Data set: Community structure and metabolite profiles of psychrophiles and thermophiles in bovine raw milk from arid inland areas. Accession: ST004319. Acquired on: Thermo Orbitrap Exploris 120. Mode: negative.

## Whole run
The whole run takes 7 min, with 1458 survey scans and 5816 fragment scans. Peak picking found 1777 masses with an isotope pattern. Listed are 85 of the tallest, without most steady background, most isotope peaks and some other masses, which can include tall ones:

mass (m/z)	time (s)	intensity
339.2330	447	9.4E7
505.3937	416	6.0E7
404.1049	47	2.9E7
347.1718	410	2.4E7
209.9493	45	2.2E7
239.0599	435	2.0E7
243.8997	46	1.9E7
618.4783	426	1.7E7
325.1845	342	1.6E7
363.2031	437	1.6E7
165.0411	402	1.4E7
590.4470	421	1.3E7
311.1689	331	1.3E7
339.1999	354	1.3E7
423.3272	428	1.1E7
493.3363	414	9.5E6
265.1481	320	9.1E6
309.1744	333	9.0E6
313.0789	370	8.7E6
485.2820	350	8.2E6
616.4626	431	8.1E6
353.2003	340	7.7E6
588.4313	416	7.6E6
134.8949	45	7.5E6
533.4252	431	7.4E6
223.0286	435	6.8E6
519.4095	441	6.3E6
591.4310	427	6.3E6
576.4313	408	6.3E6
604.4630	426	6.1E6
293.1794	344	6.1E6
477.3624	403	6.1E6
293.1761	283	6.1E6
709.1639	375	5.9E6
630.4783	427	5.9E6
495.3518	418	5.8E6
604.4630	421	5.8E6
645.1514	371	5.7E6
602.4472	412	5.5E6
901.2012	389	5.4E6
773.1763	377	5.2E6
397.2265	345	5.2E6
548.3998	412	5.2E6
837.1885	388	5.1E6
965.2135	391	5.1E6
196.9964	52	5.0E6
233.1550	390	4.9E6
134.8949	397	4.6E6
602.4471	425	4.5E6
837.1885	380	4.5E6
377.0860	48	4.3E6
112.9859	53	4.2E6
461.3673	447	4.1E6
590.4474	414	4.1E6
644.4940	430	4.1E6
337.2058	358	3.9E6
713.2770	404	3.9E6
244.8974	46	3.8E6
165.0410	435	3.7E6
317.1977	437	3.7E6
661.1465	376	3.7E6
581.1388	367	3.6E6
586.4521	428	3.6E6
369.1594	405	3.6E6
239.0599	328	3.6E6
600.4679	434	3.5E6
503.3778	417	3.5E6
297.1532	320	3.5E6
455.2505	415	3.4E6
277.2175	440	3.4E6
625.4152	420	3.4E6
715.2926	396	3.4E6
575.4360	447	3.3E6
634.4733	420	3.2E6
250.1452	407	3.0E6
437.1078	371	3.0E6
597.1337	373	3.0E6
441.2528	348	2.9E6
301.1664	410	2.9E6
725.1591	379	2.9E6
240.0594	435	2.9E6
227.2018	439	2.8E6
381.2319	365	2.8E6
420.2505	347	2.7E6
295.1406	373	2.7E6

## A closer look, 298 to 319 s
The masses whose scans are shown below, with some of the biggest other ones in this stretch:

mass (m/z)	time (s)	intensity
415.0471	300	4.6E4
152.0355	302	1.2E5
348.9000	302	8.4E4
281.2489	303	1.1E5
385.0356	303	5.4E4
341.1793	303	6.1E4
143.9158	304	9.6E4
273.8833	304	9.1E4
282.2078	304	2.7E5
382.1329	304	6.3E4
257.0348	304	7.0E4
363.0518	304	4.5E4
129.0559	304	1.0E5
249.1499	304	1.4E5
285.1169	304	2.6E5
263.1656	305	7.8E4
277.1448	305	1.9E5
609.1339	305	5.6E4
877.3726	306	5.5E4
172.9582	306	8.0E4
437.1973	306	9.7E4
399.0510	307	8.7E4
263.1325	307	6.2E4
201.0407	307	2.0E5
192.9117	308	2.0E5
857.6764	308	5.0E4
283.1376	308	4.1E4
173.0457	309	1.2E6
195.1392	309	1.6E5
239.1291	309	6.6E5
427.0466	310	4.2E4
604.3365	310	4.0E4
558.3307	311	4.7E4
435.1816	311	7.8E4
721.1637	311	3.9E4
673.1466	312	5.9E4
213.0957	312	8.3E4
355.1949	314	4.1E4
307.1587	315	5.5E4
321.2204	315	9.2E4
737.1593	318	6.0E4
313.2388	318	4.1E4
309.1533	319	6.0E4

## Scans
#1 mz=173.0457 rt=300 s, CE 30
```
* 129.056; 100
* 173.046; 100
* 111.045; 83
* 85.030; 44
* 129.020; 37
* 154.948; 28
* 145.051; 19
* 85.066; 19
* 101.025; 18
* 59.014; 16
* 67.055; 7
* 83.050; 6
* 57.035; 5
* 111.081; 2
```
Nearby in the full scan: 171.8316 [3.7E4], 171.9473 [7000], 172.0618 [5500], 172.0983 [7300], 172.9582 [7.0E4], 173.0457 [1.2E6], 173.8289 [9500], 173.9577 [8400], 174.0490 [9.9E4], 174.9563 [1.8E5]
Ion C7H9O5-, likely [M-H]- of C7H10O5; structure open. Confidence 0.99.
Assigned peaks:
- 57.035 C3H5O-
- 59.014 C2H3O2-
- 67.055 C5H7-
- 83.050 C5H7O-
- 85.030 C4H5O2-
- 85.066 C5H9O-
- 101.025 C4H5O3-
- 111.045 C6H7O2-
- 129.020 C5H5O4-
- 129.056 C6H9O3-
- 145.051 C6H9O4-
- 173.046 C7H9O5- (precursor)
Candidates for C7H10O5 [M-H]-, with the chance of each:
- 2-Oxoheptanedioic acid, O=C(O)CCCCC(=O)C(=O)O: 0.30
- C=C(C(=O)O)C(O)CCC(=O)O (in silico): 0.05
- 2-(2-oxoethyl)pentanedioic acid, O=CCC(CCC(=O)O)C(=O)O: 0.04
- O=C(O)CCC1OC(=O)CC1O (in silico): 0.03
- other: 0.58

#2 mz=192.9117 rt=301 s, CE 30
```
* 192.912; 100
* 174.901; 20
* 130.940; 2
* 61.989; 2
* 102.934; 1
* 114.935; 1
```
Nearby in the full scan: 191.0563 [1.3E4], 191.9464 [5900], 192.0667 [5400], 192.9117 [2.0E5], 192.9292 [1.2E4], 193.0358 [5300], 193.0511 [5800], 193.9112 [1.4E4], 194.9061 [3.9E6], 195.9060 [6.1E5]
Likely inorganic or metal-containing ion. Confidence 0.80.

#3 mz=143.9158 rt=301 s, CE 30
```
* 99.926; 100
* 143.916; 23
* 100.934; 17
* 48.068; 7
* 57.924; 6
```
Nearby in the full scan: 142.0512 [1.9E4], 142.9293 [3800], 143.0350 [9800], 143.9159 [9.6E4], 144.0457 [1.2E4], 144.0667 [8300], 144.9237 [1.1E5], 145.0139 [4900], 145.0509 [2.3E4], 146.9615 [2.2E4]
Likely inorganic or metal-containing ion. Confidence 0.65.

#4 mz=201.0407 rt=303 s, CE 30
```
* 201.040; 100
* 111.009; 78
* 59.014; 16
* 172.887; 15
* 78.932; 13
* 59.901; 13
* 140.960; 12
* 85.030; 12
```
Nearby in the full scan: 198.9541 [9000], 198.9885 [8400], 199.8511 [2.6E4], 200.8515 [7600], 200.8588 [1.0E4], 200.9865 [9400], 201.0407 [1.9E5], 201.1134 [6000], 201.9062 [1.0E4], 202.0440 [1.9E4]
Ion formula C8H9O6-; adduct and structure open. Confidence 0.99.
Assigned peaks:
- 59.014 C2H3O2-
- 85.030 C4H5O2-
- 111.009 C5H3O3-
- 201.040 C8H9O6- (precursor)
Candidates for C8H10O6 [M-H]-, with the chance of each:
- 3-ethoxycarbonylpent-2-enedioic acid, CCOC(=O)C(=CC(=O)O)CC(=O)O: 0.06
- Ethyl aconitate, CCOC(=O)C=C(CC(=O)O)C(=O)O: 0.06
- C=C(CC(=O)OC1OC1CO)C(=O)O: 0.04
- other: 0.84

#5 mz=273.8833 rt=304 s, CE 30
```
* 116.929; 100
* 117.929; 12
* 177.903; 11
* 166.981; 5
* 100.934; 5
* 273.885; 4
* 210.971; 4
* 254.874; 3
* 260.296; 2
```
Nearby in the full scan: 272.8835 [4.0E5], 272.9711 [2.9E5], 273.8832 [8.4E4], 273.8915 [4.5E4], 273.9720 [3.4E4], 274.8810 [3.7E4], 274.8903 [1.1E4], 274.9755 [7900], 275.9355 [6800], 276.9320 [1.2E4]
Likely inorganic or metal-containing ion. Confidence 0.80.

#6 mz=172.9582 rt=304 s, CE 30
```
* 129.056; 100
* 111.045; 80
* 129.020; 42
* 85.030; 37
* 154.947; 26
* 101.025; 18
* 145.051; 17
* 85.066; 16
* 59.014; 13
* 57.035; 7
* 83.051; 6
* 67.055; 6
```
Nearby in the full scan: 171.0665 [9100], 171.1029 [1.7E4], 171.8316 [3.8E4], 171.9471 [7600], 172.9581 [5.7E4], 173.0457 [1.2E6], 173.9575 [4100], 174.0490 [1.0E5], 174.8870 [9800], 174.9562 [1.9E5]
No confident formula. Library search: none. The spectrum may be mixed.

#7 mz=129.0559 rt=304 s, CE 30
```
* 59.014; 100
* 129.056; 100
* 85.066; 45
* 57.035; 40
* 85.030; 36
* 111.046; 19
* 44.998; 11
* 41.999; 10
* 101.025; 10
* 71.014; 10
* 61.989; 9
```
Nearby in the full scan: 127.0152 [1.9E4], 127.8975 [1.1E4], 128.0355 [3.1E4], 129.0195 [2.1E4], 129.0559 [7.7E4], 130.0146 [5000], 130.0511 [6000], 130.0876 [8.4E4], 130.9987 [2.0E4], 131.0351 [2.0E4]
Ion formula C6H9O3-; adduct and structure open. Confidence 1.00.
Assigned peaks:
- 44.998 CHO2-
- 57.035 C3H5O-
- 59.014 C2H3O2-
- 71.014 C3H3O2-
- 85.030 C4H5O2-
- 85.066 C5H9O-
- 101.025 C4H5O3-
- 111.046 C6H7O2-
- 129.056 C6H9O3- (precursor)

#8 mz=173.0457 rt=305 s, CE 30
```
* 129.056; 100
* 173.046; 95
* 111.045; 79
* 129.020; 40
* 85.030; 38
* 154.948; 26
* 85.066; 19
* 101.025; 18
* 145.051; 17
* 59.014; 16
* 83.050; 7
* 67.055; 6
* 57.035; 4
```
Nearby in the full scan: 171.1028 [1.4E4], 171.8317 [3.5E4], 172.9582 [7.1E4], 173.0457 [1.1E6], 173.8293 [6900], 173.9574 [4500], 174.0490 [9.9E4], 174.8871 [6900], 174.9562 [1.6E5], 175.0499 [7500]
Ion C7H9O5-, likely [M-H]- of C7H10O5; structure open. Confidence 0.99.
Assigned peaks:
- 57.035 C3H5O-
- 59.014 C2H3O2-
- 67.055 C5H7-
- 83.050 C5H7O-
- 85.030 C4H5O2-
- 85.066 C5H9O-
- 101.025 C4H5O3-
- 111.045 C6H7O2-
- 129.020 C5H5O4-
- 129.056 C6H9O3-
- 145.051 C6H9O4-
- 173.046 C7H9O5- (precursor)
Candidates for C7H10O5 [M-H]-, with the chance of each:
- 2-Oxoheptanedioic acid, O=C(O)CCCCC(=O)C(=O)O: 0.30
- C=C(C(=O)O)C(O)CCC(=O)O (in silico): 0.05
- 2-(2-oxoethyl)pentanedioic acid, O=CCC(CCC(=O)O)C(=O)O: 0.04
- O=C(O)CCC1OC(=O)CC1O (in silico): 0.03
- other: 0.58

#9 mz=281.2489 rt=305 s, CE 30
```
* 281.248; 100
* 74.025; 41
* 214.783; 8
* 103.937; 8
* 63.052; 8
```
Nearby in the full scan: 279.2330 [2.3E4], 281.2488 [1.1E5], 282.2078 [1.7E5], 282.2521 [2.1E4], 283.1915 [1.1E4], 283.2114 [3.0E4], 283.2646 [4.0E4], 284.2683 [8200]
Best ion formula, uncertain: C18H33O2-. Possibly formed in the source.

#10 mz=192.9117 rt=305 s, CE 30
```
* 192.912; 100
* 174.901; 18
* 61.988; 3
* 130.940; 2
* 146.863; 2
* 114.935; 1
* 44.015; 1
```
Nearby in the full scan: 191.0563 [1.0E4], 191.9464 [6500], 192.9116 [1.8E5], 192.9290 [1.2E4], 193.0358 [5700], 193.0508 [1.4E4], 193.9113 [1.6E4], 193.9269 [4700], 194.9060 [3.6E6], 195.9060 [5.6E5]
Likely inorganic or metal-containing ion. Confidence 0.80.

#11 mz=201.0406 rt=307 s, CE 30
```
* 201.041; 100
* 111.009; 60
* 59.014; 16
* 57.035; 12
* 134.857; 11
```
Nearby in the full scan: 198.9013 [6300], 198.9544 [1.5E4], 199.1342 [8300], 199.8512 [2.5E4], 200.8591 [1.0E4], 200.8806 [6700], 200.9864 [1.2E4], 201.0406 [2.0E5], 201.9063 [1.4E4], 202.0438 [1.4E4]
Ion formula C8H9O6-; adduct and structure open. Confidence 0.98.
Assigned peaks:
- 57.035 C3H5O-
- 59.014 C2H3O2-
- 111.009 C5H3O3-
- 201.041 C8H9O6- (precursor)
Candidates for C8H10O6 [M-H]-, with the chance of each:
- C=C(CC(=O)OC1OC1CO)C(=O)O: 0.37
- 2-(1,2-dihydroxypropyl)-1,3-dioxepine-4,7-dione, CC(O)C(O)C1OC(=O)C=CC(=O)O1: 0.16
- 2-[2-(2-ethoxy-2-oxoethyl)-3-oxooxiran-2-yl]acetic acid, CCOC(=O)CC1(CC(=O)O)OC1=O: 0.10
- other: 0.37

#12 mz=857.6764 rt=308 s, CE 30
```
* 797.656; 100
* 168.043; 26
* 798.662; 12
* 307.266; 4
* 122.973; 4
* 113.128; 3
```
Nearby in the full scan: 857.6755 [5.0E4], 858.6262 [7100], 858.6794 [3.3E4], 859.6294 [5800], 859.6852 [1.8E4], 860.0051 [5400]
Level 3: SM 42:2;O2 | C47H93N2O6P | [M+HCOO]-.
Assigned peaks:
- 168.043 C4H11NO4P-
- 797.656 C46H90N2O6P-

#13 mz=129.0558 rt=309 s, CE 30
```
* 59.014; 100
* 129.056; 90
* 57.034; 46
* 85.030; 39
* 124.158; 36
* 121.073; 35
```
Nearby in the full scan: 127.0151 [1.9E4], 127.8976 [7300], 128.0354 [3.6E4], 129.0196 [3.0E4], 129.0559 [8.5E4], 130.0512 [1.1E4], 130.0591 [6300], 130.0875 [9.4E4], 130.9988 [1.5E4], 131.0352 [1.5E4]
Ion C6H9O3-, likely [M-H]- of C6H10O3; structure open. Confidence 0.98.
Assigned peaks:
- 57.034 C3H5O-
- 59.014 C2H3O2-
- 85.030 C4H5O2-
- 129.056 C6H9O3- (precursor)
Candidates for C6H10O3 [M-H]-, with the chance of each:
- 4-Acetylbutyric acid, CC(=O)CCCC(=O)O: 0.24
- Mevalolactone, CC1(O)CCOC(=O)C1: 0.08
- 3-hydroxy-4-methyloxolane-2-carbaldehyde, CC1COC(C=O)C1O: 0.04
- other: 0.64

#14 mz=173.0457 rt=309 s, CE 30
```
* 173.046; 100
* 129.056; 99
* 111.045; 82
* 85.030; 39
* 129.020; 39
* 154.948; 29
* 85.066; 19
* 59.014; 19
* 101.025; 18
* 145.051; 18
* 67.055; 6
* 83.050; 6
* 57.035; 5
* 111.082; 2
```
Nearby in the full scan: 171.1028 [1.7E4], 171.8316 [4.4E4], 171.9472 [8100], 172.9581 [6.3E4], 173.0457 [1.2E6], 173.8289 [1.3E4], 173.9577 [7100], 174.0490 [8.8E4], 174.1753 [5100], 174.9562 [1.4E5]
Ion C7H9O5-, likely [M-H]- of C7H10O5; structure open. Confidence 0.99.
Assigned peaks:
- 57.035 C3H5O-
- 59.014 C2H3O2-
- 67.055 C5H7-
- 83.050 C5H7O-
- 85.030 C4H5O2-
- 85.066 C5H9O-
- 101.025 C4H5O3-
- 111.045 C6H7O2-
- 129.020 C5H5O4-
- 129.056 C6H9O3-
- 145.051 C6H9O4-
- 173.046 C7H9O5- (precursor)
Candidates for C7H10O5 [M-H]-, with the chance of each:
- 2-Oxoheptanedioic acid, O=C(O)CCCCC(=O)C(=O)O: 0.30
- C=C(C(=O)O)C(O)CCC(=O)O (in silico): 0.05
- 2-(2-oxoethyl)pentanedioic acid, O=CCC(CCC(=O)O)C(=O)O: 0.04
- O=C(O)CCC1OC(=O)CC1O (in silico): 0.03
- other: 0.58

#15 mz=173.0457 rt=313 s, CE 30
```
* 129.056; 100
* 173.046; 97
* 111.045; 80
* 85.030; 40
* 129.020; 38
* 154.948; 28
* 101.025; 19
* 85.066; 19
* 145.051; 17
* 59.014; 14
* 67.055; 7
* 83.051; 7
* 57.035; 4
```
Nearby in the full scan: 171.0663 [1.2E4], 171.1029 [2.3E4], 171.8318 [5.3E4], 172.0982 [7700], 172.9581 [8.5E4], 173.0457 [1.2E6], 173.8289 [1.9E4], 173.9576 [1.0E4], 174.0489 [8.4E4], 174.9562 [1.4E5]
Ion formula C7H9O5-; adduct and structure open. Confidence 1.00.
Assigned peaks:
- 59.014 C2H3O2-
- 67.055 C5H7-
- 83.051 C5H7O-
- 85.030 C4H5O2-
- 85.066 C5H9O-
- 101.025 C4H5O3-
- 111.045 C6H7O2-
- 129.020 C5H5O4-
- 129.056 C6H9O3-
- 145.051 C6H9O4-
- 173.046 C7H9O5- (precursor)

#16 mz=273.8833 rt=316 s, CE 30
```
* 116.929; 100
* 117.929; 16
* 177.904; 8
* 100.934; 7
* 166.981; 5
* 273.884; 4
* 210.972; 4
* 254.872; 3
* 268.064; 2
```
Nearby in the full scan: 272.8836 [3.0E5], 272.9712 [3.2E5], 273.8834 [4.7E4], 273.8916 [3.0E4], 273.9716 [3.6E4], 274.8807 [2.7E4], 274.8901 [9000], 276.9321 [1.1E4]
Likely inorganic or metal-containing ion. Confidence 0.80. The spectrum may be mixed.

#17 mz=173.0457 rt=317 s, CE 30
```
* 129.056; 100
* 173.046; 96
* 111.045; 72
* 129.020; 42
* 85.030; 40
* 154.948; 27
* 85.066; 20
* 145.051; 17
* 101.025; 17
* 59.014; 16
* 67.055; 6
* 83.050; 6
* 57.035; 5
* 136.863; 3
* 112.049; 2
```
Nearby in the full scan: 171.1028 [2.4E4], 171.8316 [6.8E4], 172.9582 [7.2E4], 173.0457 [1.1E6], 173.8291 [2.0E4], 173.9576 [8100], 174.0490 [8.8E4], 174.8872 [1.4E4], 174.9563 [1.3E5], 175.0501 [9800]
Ion formula C7H9O5-; adduct and structure open. Confidence 1.00.
Assigned peaks:
- 57.035 C3H5O-
- 59.014 C2H3O2-
- 67.055 C5H7-
- 83.050 C5H7O-
- 85.030 C4H5O2-
- 85.066 C5H9O-
- 101.025 C4H5O3-
- 111.045 C6H7O2-
- 129.020 C5H5O4-
- 129.056 C6H9O3-
- 145.051 C6H9O4-
- 173.046 C7H9O5- (precursor)

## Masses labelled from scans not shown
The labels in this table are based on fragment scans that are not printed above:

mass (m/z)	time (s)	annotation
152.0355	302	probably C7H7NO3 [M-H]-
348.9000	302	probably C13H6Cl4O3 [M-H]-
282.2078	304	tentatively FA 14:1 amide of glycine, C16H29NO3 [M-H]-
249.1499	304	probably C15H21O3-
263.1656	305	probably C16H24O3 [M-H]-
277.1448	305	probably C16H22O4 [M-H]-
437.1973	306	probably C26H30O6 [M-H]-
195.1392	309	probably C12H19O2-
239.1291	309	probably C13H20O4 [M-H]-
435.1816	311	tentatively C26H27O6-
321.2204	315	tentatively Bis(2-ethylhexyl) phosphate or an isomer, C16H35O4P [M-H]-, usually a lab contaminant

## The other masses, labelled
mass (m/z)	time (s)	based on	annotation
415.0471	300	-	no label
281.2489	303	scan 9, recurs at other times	tentatively C18H33O2- (perhaps background, or a peak's tail)
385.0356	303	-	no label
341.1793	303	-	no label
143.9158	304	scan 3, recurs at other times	probably an inorganic or metal-containing ion (perhaps background, or a peak's tail)
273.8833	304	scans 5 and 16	probably an inorganic or metal-containing ion
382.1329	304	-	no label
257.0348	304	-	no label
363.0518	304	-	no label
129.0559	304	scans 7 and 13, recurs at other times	probably C6H10O3 [M-H]- (perhaps background, or a peak's tail)
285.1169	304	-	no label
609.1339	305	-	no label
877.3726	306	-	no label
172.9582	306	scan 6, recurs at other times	no label (perhaps background, or a peak's tail)
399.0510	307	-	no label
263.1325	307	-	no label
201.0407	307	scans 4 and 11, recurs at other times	C8H9O6- (perhaps background, or a peak's tail)
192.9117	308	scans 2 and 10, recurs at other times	probably an inorganic or metal-containing ion (perhaps background, or a peak's tail)
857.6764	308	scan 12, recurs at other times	SM 42:2;O2, C47H93N2O6P [M+HCOO]- (perhaps background, or a peak's tail)
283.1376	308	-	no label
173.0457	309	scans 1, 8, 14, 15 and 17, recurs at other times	probably C7H10O5 [M-H]- (perhaps background, or a peak's tail)
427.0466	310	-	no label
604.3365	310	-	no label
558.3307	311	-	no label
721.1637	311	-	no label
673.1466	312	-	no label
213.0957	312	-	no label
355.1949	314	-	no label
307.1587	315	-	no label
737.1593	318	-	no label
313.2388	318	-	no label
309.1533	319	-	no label